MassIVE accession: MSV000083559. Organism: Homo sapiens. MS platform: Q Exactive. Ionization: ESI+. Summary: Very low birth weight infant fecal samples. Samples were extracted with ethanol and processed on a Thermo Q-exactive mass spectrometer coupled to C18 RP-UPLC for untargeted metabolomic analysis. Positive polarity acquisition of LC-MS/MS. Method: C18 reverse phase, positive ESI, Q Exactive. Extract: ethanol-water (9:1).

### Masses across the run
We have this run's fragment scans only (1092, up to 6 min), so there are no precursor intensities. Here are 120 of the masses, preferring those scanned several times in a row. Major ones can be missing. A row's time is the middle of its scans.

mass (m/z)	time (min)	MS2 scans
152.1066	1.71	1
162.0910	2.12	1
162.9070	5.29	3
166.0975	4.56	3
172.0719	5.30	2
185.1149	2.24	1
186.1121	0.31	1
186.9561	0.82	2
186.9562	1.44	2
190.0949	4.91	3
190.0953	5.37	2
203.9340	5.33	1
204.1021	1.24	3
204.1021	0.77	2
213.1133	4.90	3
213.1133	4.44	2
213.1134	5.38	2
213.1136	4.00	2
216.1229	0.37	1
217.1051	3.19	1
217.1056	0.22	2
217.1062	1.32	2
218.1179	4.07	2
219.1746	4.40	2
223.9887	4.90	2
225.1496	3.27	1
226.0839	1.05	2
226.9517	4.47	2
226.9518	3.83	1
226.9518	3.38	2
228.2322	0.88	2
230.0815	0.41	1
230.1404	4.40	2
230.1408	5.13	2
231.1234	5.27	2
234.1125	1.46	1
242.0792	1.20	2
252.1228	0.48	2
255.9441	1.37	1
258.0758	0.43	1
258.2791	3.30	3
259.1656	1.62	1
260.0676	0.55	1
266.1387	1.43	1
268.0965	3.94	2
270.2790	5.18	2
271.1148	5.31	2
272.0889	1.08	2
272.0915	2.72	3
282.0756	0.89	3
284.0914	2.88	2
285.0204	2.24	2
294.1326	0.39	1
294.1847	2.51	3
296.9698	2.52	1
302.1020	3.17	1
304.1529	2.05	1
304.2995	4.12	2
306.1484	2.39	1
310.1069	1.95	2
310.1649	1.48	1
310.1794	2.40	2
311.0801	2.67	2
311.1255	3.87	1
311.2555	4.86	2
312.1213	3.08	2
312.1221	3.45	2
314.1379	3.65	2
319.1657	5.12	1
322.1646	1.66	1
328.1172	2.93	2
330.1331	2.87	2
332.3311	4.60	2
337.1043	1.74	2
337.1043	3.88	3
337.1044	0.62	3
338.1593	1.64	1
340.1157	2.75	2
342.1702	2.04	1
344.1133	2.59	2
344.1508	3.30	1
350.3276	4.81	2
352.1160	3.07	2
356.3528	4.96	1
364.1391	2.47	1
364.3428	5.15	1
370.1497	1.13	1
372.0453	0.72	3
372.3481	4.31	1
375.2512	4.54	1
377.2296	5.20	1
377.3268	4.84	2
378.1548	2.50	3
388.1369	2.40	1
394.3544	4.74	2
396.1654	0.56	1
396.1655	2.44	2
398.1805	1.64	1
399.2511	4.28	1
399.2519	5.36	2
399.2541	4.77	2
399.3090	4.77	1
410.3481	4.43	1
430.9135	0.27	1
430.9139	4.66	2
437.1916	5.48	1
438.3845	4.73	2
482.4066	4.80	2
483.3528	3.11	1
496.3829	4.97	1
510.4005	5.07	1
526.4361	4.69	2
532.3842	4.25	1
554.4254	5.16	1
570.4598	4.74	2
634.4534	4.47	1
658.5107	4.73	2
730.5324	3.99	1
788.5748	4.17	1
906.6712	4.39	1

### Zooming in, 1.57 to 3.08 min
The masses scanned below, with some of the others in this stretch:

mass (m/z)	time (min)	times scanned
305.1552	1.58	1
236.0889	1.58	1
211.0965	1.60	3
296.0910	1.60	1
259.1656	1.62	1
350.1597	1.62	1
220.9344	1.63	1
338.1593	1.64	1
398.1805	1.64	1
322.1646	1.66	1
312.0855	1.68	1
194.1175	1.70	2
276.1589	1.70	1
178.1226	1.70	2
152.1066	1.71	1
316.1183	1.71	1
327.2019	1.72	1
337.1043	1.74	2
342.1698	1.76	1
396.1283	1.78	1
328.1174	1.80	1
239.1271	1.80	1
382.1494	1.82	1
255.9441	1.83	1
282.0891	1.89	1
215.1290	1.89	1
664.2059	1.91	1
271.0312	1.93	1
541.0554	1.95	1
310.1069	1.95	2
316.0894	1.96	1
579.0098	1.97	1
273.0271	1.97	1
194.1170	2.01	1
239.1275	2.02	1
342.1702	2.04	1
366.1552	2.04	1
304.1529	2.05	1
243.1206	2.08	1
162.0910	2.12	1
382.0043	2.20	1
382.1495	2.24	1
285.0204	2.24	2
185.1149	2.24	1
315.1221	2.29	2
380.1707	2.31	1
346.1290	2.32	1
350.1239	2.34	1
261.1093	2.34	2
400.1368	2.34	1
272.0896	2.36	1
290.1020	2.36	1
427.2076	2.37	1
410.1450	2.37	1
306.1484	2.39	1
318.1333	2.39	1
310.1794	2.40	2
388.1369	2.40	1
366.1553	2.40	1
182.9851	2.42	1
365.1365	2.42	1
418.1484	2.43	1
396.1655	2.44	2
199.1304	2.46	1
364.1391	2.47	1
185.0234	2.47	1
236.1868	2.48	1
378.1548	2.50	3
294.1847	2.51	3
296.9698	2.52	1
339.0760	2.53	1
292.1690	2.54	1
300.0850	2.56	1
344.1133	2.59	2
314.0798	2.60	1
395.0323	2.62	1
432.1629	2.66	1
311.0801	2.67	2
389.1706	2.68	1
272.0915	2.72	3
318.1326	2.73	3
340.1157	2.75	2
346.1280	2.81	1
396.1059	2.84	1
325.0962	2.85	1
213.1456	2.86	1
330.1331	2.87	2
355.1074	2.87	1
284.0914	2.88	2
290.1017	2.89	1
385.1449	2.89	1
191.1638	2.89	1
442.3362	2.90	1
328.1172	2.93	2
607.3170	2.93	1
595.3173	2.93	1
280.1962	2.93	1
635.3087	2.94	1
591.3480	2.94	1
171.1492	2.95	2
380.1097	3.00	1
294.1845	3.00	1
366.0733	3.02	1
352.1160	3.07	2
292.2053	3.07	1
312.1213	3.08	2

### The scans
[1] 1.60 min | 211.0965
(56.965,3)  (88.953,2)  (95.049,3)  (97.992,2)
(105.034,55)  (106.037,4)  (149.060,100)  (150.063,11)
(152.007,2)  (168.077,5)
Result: [M+H]+ of C11H14O4; best candidate, uncertain: 2-(2-Hydroxyethoxy)ethyl benzoate, O=C(OCCOCCO)c1ccccc1. Likely class: Benzene and substituted derivatives.
Structure candidates for C11H14O4 [M+H]+, most likely first: 0.62 2-(2-Hydroxyethoxy)ethyl benzoate, O=C(OCCOCCO)c1ccccc1; 0.38 none of these
Annotated peaks: 105.034: C7H5O+ (loss of C4H10O3); 149.060: C9H9O2+ (loss of C2H6O2)

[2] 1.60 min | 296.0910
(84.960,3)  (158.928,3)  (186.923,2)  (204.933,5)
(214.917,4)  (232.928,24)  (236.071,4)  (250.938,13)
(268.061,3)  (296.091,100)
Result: Reads as inorganic or metal-containing ion.

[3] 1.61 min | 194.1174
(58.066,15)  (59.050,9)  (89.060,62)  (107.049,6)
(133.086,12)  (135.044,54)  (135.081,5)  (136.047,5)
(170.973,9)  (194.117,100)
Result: Ion formula C11H16NO2+; adduct and structure open.
Structure candidates for C11H16NO2 [M]+, most likely first: 0.15 (4-carboxyphenyl)methyl-trimethylazanium, C[N+](C)(C)Cc1ccc(C(=O)O)cc1; 0.85 none of these
Annotated peaks: 58.066: C3H8N+ (loss of C8H8O2); 59.050: C3H7O+ (loss of C8H9NO); 107.049: C7H7O+ (loss of C4H9NO); 135.044: C8H7O2+ (loss of C3H9N); 135.081: C9H11O+ (loss of C2H5NO); 194.117: C11H16NO2+ (precursor)

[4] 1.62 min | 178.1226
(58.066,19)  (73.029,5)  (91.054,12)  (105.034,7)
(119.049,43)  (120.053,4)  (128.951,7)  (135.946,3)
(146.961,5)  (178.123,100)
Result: [M]+ of C11H16NO, probably trimethyl(phenacyl)azanium, C[N+](C)(C)CC(=O)c1ccccc1.
Structure candidates for C11H16NO [M]+, most likely first: 0.77 trimethyl(phenacyl)azanium, C[N+](C)(C)CC(=O)c1ccccc1; 0.23 none of these
Annotated peaks: 58.066: C3H8N+ dimethyliminium; 91.054: C7H7+ (loss of C4H9NO); 105.034: C7H5O+ benzoyl; 119.049: C8H7O+ (piece *CC(=O)c1ccccc1); 178.123: C11H16NO+ (precursor)

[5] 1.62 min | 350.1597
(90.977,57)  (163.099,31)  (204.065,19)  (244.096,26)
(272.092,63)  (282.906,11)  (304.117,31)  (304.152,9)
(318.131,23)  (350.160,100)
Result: Likely formula C18H23NO6 ([M+H]+, ion C18H24NO6+).
Structure candidates for C18H23NO6 [M+H]+, most likely first: 0.29 CCOC(=O)C1(C#N)C(c2ccccc2)C(OC)(OC)C1(OC)OC; 0.71 none of these
Annotated peaks: 163.099: C10H13NO+•; 204.065: C11H10NO3+ (loss of C7H14O3); 244.096: C14H14NO3+ (loss of C4H10O3); 272.092: C15H14NO4+; 304.117: C16H18NO5+ (loss of C2H6O); 304.152: C17H22NO4+ (loss of CH2O2); 350.160: C18H24NO6+ (precursor)

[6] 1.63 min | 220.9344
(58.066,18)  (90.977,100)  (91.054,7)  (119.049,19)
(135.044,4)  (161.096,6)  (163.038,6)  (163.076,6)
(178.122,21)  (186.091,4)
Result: No confident match or formula.

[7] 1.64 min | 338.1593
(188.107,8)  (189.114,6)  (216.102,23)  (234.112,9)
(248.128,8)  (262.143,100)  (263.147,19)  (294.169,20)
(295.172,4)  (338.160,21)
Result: Ion formula probably C17H24NO6+.
Annotated peaks: 188.107: C12H14NO+ (loss of C5H10O5); 216.102: C13H14NO2+ (loss of C4H10O4); 234.112: C13H16NO3+ (loss of C4H8O3); 248.128: C14H18NO3+ (loss of C3H6O3); 262.143: C15H20NO3+ (loss of C2H4O3); 294.169: C16H24NO4+ (loss of CO2); 338.160: C17H24NO6+ (precursor)

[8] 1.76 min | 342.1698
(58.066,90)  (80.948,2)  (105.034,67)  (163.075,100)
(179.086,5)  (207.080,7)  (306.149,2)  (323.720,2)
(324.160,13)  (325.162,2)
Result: Ion formula C20H24NO4+; adduct and structure open.
Annotated peaks: 58.066: C3H8N+; 105.034: C7H5O+; 163.075: C10H11O2+ (loss of C10H13NO2); 179.086: C14H11+ (loss of C6H13NO4); 207.080: C15H11O+ (loss of C5H13NO3); 324.160: C20H22NO3+ (loss of H2O)

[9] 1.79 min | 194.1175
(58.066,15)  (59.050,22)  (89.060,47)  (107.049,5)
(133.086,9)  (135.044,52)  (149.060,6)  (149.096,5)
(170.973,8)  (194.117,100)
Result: Ion formula C11H16NO2+; adduct and structure open.
Structure candidates for C11H16NO2 [M]+, most likely first: 0.15 (4-carboxyphenyl)methyl-trimethylazanium, C[N+](C)(C)Cc1ccc(C(=O)O)cc1; 0.85 none of these
Annotated peaks: 58.066: C3H8N+ (loss of C8H8O2); 59.050: C3H7O+ (loss of C8H9NO); 107.049: C7H7O+ (loss of C4H9NO); 135.044: C8H7O2+ (loss of C3H9N); 149.060: C9H9O2+ (loss of C2H7N); 149.096: C10H13O+ (loss of CH3NO); 194.117: C11H16NO2+ (precursor)

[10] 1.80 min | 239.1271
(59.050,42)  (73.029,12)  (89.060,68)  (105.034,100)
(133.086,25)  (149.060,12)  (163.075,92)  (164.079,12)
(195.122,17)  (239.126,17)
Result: Likely formula C13H18O4 ([M+H]+, ion C13H19O4+).
Structure candidates for C13H18O4 [M+H]+, most likely first: 0.14 2-[2-(2-methoxyethoxy)ethoxy]-1-phenylethanone, COCCOCCOCC(=O)c1ccccc1; 0.09 1-(2-hydroxypropoxy)propan-2-yl benzoate, CC(O)COCC(C)OC(=O)c1ccccc1; 0.77 none of these
Annotated peaks: 59.050: C3H7O+ (loss of C10H12O3); 73.029: C3H5O2+ (loss of C10H14O2); 89.060: C4H9O2+ (loss of C9H10O2); 105.034: C7H5O+ (loss of C6H14O3); 133.086: C6H13O3+ (loss of C7H6O); 149.060: C9H9O2+ (loss of C4H10O2); 163.075: C10H11O2+ (loss of C3H8O2); 239.126: C13H19O4+ (precursor)

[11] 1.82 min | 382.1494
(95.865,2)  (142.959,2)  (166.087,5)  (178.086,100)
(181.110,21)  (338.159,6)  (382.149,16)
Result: Ion formula C18H24NO8+; adduct and structure open. This ion alone may not settle the call.
Annotated peaks: 166.087: C9H12NO2+; 178.086: C10H12NO2+; 181.110: C10H15NO2+•; 338.159: C17H24NO6+ (loss of CO2); 382.149: C18H24NO8+ (precursor)

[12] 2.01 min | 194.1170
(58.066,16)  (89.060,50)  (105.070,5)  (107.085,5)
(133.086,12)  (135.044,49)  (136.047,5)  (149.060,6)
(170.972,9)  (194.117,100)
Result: Ion formula C11H16NO2+; adduct and structure open.
Structure candidates for C11H16NO2 [M]+, most likely first: 0.15 (4-carboxyphenyl)methyl-trimethylazanium, C[N+](C)(C)Cc1ccc(C(=O)O)cc1; 0.85 none of these
Annotated peaks: 58.066: C3H8N+ (loss of C8H8O2); 105.070: C8H9+ (loss of C3H7NO2); 107.085: C8H11+ (loss of C3H5NO2); 135.044: C8H7O2+ (loss of C3H9N); 149.060: C9H9O2+ (loss of C2H7N); 194.117: C11H16NO2+ (precursor)

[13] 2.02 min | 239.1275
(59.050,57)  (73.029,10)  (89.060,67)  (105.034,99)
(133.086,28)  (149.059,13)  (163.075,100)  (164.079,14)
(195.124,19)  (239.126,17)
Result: Likely formula C13H18O4 ([M+H]+, ion C13H19O4+).
Structure candidates for C13H18O4 [M+H]+, most likely first: 0.14 2-[2-(2-methoxyethoxy)ethoxy]-1-phenylethanone, COCCOCCOCC(=O)c1ccccc1; 0.09 1-(2-hydroxypropoxy)propan-2-yl benzoate, CC(O)COCC(C)OC(=O)c1ccccc1; 0.77 none of these
Annotated peaks: 59.050: C3H7O+ (loss of C10H12O3); 73.029: C3H5O2+ (loss of C10H14O2); 89.060: C4H9O2+ (loss of C9H10O2); 105.034: C7H5O+ (loss of C6H14O3); 133.086: C6H13O3+ (loss of C7H6O); 149.059: C9H9O2+ (loss of C4H10O2); 163.075: C10H11O2+ (loss of C3H8O2); 239.126: C13H19O4+ (precursor)

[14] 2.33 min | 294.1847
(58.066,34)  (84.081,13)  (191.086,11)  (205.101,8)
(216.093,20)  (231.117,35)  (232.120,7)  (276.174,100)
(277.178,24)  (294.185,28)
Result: [M+H]+ of C20H23NO, probably E-10-Hydroxyamitriptyline, CN(C)CCC=C1c2ccccc2CC(O)c2ccccc21. Likely class: Dibenzocycloheptenes.
Structure candidates for C20H23NO [M+H]+, most likely first: 0.73 E-10-Hydroxyamitriptyline, CN(C)CCC=C1c2ccccc2CC(O)c2ccccc21; 0.05 CN(C)CCCC1(O)c2ccccc2C=Cc2ccccc21; 0.22 none of these
Annotated peaks: 58.066: C3H8N+ dimethyliminium; 84.081: C5H10N+; 191.086: C15H11+ (loss of C5H13NO); 205.101: C16H13+ (loss of C4H11NO); 216.093: C17H12+•; 231.117: C18H15+; 276.174: C20H22N+ (loss of H2O); 294.185: C20H24NO+ (precursor)

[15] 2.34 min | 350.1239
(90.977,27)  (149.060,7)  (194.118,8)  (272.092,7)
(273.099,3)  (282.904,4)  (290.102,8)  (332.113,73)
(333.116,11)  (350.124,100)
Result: Precursor loses H2O to 332.113, C2H4O2 to 290.102.

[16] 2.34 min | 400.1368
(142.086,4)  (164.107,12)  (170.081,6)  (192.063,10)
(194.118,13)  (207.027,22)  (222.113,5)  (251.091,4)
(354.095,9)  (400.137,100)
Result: Ion formula probably C19H23NNaO7+. This ion alone may not settle the call.
Annotated peaks: 142.086: C7H12NO2+; 164.107: C10H14NO+; 170.081: C8H12NO3+; 192.063: C8H11NNaO3+; 194.118: C11H16NO2+; 207.027: C8H8NaO5+ (loss of C11H15NO2); 222.113: C12H16NO3+ (loss of C7H7NaO4); 251.091: C13H15O5+ (loss of C6H8NNaO2); 354.095: C17H17NNaO6+ (loss of C2H6O); 400.137: C19H23NNaO7+ (precursor)

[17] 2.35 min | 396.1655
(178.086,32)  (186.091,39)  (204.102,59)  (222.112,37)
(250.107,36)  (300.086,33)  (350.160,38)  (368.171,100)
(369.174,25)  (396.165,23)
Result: Likely formula C19H25NO8 ([M+H]+, ion C19H26NO8+).
Annotated peaks: 178.086: C10H12NO2+; 186.091: C12H12NO+; 204.102: C12H14NO2+ (loss of C7H12O6); 222.112: C12H16NO3+ (loss of C7H10O5); 250.107: C13H16NO4+ (loss of C6H10O4); 300.086: C16H14NO5+; 350.160: C18H24NO6+ (loss of CH2O2); 368.171: C18H26NO7+ (loss of CO); 396.165: C19H26NO8+ (precursor)

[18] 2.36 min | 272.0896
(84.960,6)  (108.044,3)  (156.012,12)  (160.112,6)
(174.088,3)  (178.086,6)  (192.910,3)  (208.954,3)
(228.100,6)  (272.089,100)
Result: Likely formula C13H15NO4 ([M+Na]+, ion C13H15NNaO4+).
Annotated peaks: 108.044: C6H6NO+ (loss of C7H9NaO3); 160.112: C11H14N+ (loss of C2HNaO4); 174.088: C9H13NNaO+ (loss of C4H2O3); 178.086: C10H12NO2+ (loss of C3H3NaO2); 228.100: C12H15NNaO2+ (loss of CO2); 272.089: C13H15NNaO4+ (precursor)

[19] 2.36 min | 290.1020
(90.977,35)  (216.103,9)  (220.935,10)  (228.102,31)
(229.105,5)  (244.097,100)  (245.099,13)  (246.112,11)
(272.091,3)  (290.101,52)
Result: Precursor loses CO2 to 246.112, CH2O2 to 244.097.

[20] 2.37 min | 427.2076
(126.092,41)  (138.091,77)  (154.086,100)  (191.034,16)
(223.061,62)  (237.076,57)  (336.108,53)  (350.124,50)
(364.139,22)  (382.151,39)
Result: Ranked ion formulas (unconfirmed): C20H31N2O8+ 0.09. Precursor loses C2H7N to 382.151.

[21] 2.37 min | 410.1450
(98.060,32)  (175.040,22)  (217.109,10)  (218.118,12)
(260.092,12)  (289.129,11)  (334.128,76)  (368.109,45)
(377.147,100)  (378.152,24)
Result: Ranked ion formulas (unconfirmed): C19H24NO9+ 0.58. Assuming C19H24NO9+: fragment formulas: 334.128 C17H20NO6+, 289.129 C13H21O7+, 260.092 C14H14NO4+, 218.118 C13H16NO2+, 175.040 C10H7O3+.

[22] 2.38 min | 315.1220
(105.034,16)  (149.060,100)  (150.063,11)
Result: [M+H]+ of C18H18O5, probably Diethylene glycol dibenzoate, O=C(OCCOCCOC(=O)c1ccccc1)c1ccccc1.
Structure candidates for C18H18O5 [M+H]+, most likely first: 0.84 Diethylene glycol dibenzoate, O=C(OCCOCCOC(=O)c1ccccc1)c1ccccc1; 0.16 none of these
Annotated peaks: 105.034: C7H5O+ benzoyl; 149.060: C9H9O2+ (piece *CCOC(=O)c1ccccc1)

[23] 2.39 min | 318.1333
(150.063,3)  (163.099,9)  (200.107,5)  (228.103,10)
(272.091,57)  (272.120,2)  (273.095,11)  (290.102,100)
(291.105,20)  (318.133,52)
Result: Likely formula C17H19NO5 ([M+H]+, ion C17H20NO5+).
Annotated peaks: 200.107: C13H14NO+ (loss of C4H6O4); 228.103: C14H14NO2+ (loss of C3H6O3); 272.091: C15H14NO4+ (loss of C2H6O); 290.102: C15H16NO5+ (loss of C2H4); 318.133: C17H20NO5+ (precursor)

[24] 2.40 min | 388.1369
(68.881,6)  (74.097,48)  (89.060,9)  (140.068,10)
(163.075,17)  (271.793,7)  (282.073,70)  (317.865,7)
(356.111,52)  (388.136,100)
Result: Likely formula C18H23NO7 ([M+Na]+, ion C18H23NNaO7+). This ion alone may not settle the call.
Annotated peaks: 74.097: C4H12N+; 89.060: C4H9O2+; 140.068: C5H11NNaO2+; 163.075: C10H11O2+; 282.073: C14H13NNaO4+ (loss of C4H10O3); 356.111: C17H19NNaO6+ (loss of CH4O); 388.136: C18H23NNaO7+ (precursor)

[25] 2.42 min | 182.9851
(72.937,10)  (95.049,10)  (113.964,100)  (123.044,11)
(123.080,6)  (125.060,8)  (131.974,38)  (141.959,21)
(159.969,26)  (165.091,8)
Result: Reads as iron adduct ion (FeC5H7N2O2+). This scan alone may not settle the call.

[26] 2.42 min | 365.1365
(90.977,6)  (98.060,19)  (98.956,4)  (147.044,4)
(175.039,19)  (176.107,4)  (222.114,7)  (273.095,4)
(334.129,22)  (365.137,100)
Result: Ion formula probably C20H22NaO5+. This ion alone may not settle the call.

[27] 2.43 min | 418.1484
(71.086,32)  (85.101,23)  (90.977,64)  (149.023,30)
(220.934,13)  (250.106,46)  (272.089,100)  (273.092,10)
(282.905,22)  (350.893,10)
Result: Appears at about the same time as scan 17, and the two masses fit one molecule, C19H25NO8, as [M+H]+ there and [M+Na]+ here. So this ion is probably C19H25NNaO8+.
Annotated peaks: 71.086: C5H11+; 85.101: C6H13+; 149.023: C8H5O3+; 272.089: C13H15NNaO4+ (loss of C6H10O4)

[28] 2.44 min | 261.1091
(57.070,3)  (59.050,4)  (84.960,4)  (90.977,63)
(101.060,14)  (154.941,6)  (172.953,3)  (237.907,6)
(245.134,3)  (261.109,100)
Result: Ion formula C13H18NaO4+; adduct and structure open. This ion alone may not settle the call.

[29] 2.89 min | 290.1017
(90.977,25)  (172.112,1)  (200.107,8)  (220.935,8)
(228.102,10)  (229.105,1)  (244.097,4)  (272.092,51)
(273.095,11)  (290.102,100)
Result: Ion formula probably C15H16NO5+. This ion alone may not settle the call.
Annotated peaks: 200.107: C13H14NO+ (loss of C2H2O4); 228.102: C14H14NO2+ (loss of CH2O3); 244.097: C14H14NO3+ (loss of CH2O2); 272.092: C15H14NO4+ (loss of H2O); 290.102: C15H16NO5+ (precursor)

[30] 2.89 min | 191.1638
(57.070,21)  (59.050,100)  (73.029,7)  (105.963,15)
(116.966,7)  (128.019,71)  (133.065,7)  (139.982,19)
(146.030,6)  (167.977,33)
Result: Likely formula C10H22O3 ([M+H]+, ion C10H23O3+).

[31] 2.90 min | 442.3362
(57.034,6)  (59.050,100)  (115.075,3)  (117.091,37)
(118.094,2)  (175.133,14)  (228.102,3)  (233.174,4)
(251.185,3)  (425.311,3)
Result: [M+NH4]+ of C21H44O8, probably PPG (7), CC(O)COC(C)COC(C)COC(C)COC(C)COC(C)COC(C)CO. Likely class: Organooxygen compounds.
Structure candidates for C21H44O8 [M+NH4]+, most likely first: 0.86 PPG (7), CC(O)COC(C)COC(C)COC(C)COC(C)COC(C)COC(C)CO; 0.03 CC(O)COCC(C)OCC(C)OCC(C)OCC(C)OCC(C)OCC(C)O; 0.11 none of these
Annotated peaks: 57.034: C3H5O+; 59.050: C3H7O+; 117.091: C6H13O2+; 175.133: C9H19O3+

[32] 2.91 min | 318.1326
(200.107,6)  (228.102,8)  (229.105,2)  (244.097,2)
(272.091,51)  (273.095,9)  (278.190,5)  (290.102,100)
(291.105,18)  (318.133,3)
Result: Likely formula C17H19NO5 ([M+H]+, ion C17H20NO5+).
Annotated peaks: 200.107: C13H14NO+ (loss of C4H6O4); 228.102: C14H14NO2+ (loss of C3H6O3); 272.091: C15H14NO4+ (loss of C2H6O); 290.102: C15H16NO5+ (loss of C2H4); 318.133: C17H20NO5+ (precursor)

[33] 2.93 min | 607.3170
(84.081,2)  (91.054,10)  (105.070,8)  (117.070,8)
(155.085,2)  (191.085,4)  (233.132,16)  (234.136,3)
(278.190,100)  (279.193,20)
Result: By mass alone: 117.070 C9H9+, 105.070 C8H9+, 91.054 C7H7+.

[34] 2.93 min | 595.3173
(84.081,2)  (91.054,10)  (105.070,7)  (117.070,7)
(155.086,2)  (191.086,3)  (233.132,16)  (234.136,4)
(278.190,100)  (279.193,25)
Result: By mass alone: 117.070 C9H9+, 105.070 C8H9+, 91.054 C7H7+.

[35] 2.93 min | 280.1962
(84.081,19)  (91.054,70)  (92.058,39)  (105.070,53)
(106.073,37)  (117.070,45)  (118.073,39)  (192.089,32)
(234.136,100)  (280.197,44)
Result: No confident match or formula.

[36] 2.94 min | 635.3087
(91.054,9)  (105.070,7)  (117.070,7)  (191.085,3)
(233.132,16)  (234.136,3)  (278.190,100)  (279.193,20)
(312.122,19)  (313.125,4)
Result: By mass alone: 117.070 C9H9+, 105.070 C8H9+, 91.054 C7H7+.

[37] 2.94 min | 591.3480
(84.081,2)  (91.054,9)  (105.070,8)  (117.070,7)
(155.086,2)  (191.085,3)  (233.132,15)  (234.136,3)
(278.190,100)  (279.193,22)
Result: Ranked ion formulas (unconfirmed): C28H51N2O11+ 0.08. By mass alone: 117.070 C9H9+, 105.070 C8H9+, 91.054 C7H7+.

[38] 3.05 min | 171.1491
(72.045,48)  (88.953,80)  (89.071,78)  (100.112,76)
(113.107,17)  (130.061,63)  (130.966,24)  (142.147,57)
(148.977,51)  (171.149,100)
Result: Likely formula C9H18N2O ([M+H]+, ion C9H19N2O+).
Structure candidates for C9H18N2O [M+H]+, most likely first: 0.32 3-Cyclohexyl-1,1-dimethylurea, CN(C)C(=O)NC1CCCCC1; 0.04 1-Cyclohexyl-3-ethylurea, CCNC(=O)NC1CCCCC1; 0.64 none of these
Annotated peaks: 72.045: C3H6NO+ (loss of C6H13N); 89.071: C3H9N2O+ (loss of C6H10); 100.112: C6H14N+ (loss of C3H5NO); 113.107: C6H13N2+ (loss of C3H6O); 171.149: C9H19N2O+ (precursor)

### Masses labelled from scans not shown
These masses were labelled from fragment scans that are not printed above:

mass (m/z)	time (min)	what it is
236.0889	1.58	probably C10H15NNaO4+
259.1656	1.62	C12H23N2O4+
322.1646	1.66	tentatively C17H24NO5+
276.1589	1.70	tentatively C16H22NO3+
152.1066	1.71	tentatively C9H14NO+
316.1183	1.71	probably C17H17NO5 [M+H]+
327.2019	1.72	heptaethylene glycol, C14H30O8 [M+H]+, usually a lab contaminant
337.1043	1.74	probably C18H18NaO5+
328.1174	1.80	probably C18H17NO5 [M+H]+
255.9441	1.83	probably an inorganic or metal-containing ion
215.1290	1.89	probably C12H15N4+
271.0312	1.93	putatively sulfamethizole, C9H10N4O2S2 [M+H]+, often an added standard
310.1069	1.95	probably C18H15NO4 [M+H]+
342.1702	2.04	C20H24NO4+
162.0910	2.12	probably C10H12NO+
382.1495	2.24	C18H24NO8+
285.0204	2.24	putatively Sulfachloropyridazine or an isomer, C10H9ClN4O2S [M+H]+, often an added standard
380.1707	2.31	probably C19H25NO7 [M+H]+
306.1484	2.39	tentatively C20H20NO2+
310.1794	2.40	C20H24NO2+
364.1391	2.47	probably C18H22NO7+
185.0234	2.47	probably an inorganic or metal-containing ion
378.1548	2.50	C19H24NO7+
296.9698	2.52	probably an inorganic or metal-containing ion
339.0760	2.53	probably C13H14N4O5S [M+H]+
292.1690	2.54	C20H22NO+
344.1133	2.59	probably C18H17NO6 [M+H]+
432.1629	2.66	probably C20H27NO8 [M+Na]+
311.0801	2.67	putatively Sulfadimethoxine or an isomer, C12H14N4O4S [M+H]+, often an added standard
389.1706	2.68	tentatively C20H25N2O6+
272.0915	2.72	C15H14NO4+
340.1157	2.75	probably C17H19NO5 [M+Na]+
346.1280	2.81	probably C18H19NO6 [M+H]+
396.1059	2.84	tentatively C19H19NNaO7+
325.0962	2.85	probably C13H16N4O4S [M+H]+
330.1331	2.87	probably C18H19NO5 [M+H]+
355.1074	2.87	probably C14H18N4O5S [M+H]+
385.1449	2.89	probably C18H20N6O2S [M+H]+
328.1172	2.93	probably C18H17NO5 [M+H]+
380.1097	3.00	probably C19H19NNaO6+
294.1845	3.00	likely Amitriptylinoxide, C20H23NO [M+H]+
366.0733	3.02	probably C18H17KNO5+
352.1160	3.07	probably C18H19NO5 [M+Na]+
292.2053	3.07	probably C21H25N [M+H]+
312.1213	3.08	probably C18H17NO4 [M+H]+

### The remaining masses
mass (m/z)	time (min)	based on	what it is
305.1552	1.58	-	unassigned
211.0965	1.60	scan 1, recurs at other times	tentatively 2-(2-Hydroxyethoxy)ethyl benzoate, C11H14O4 [M+H]+, usually a lab contaminant (perhaps background, or a peak's tail)
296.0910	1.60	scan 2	probably an inorganic or metal-containing ion
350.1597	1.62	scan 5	probably C18H23NO6 [M+H]+
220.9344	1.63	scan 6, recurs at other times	unassigned (perhaps background, or a peak's tail)
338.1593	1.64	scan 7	tentatively C17H24NO6+
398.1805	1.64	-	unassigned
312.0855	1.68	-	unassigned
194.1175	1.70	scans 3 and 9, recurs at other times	C11H16NO2+ (perhaps background, or a peak's tail)
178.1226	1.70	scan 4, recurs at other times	likely trimethyl(phenacyl)azanium, C11H16NO [M]+ (perhaps background, or a peak's tail)
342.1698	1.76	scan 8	C20H24NO4+
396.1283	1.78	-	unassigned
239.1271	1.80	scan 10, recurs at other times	probably C13H18O4 [M+H]+ (perhaps background, or a peak's tail)
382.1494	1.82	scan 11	probably C18H24NO8+
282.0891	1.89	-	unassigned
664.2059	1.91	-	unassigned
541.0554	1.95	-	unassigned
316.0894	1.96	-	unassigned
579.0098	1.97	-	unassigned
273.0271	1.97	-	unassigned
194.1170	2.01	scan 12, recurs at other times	C11H16NO2+ (perhaps background, or a peak's tail)
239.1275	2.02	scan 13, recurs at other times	probably C13H18O4 [M+H]+ (perhaps background, or a peak's tail)
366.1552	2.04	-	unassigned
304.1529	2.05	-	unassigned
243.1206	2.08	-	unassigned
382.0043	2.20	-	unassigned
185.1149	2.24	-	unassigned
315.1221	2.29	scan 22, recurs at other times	likely Diethylene glycol dibenzoate, C18H18O5 [M+H]+, usually a lab contaminant (perhaps background, or a peak's tail)
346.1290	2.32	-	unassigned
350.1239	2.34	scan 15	unassigned
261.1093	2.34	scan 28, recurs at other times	probably C13H18NaO4+ (perhaps background, or a peak's tail)
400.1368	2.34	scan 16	tentatively C19H23NNaO7+
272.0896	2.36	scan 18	probably C13H15NO4 [M+Na]+
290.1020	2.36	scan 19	unassigned
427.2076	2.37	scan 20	unassigned
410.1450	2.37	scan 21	unassigned
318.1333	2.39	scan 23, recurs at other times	probably C17H19NO5 [M+H]+ (perhaps background, or a peak's tail)
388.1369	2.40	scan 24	probably C18H23NO7 [M+Na]+
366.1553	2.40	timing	probably [M+H]+ of the molecule that gives 388.1369 (C18H23NO7)
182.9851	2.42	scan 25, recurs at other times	probably an iron adduct ion (perhaps background, or a peak's tail)
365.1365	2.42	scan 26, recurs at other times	tentatively C20H22NaO5+ (perhaps background, or a peak's tail)
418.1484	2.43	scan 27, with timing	probably [M+Na]+ of the molecule that gives 396.1655 (C19H25NO8)
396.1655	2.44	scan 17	probably C19H25NO8 [M+H]+
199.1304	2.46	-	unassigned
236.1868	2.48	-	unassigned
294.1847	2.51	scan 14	likely E-10-Hydroxyamitriptyline, C20H23NO [M+H]+
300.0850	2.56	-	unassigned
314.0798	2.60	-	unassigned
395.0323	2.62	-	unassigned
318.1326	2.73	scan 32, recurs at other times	probably C17H19NO5 [M+H]+ (perhaps background, or a peak's tail)
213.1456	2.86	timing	probably [M+Na]+ of the molecule that gives 191.1638 (C10H22O3)
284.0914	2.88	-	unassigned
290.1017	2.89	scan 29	tentatively C15H16NO5+
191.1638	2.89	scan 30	probably C10H22O3 [M+H]+
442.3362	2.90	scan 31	likely PPG (7), C21H44O8 [M+NH4]+, usually a lab contaminant
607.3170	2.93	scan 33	unassigned
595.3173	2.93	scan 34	unassigned
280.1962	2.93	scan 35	unassigned
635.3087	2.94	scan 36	unassigned
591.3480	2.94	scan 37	unassigned
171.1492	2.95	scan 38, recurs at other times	probably C9H18N2O [M+H]+ (perhaps background, or a peak's tail)

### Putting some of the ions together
- At 2.40 min, 2 masses probably come from one molecule, C18H23NO7: 388.1369 [M+Na]+ and 366.1553 [M+H]+.
- At 2.44 min, 2 masses probably come from one molecule, C19H25NO8: 396.1655 [M+H]+ and 418.1484 [M+Na]+.
- At 2.89 min, 2 masses probably come from one molecule, C10H22O3: 191.1638 [M+H]+ and 213.1456 [M+Na]+.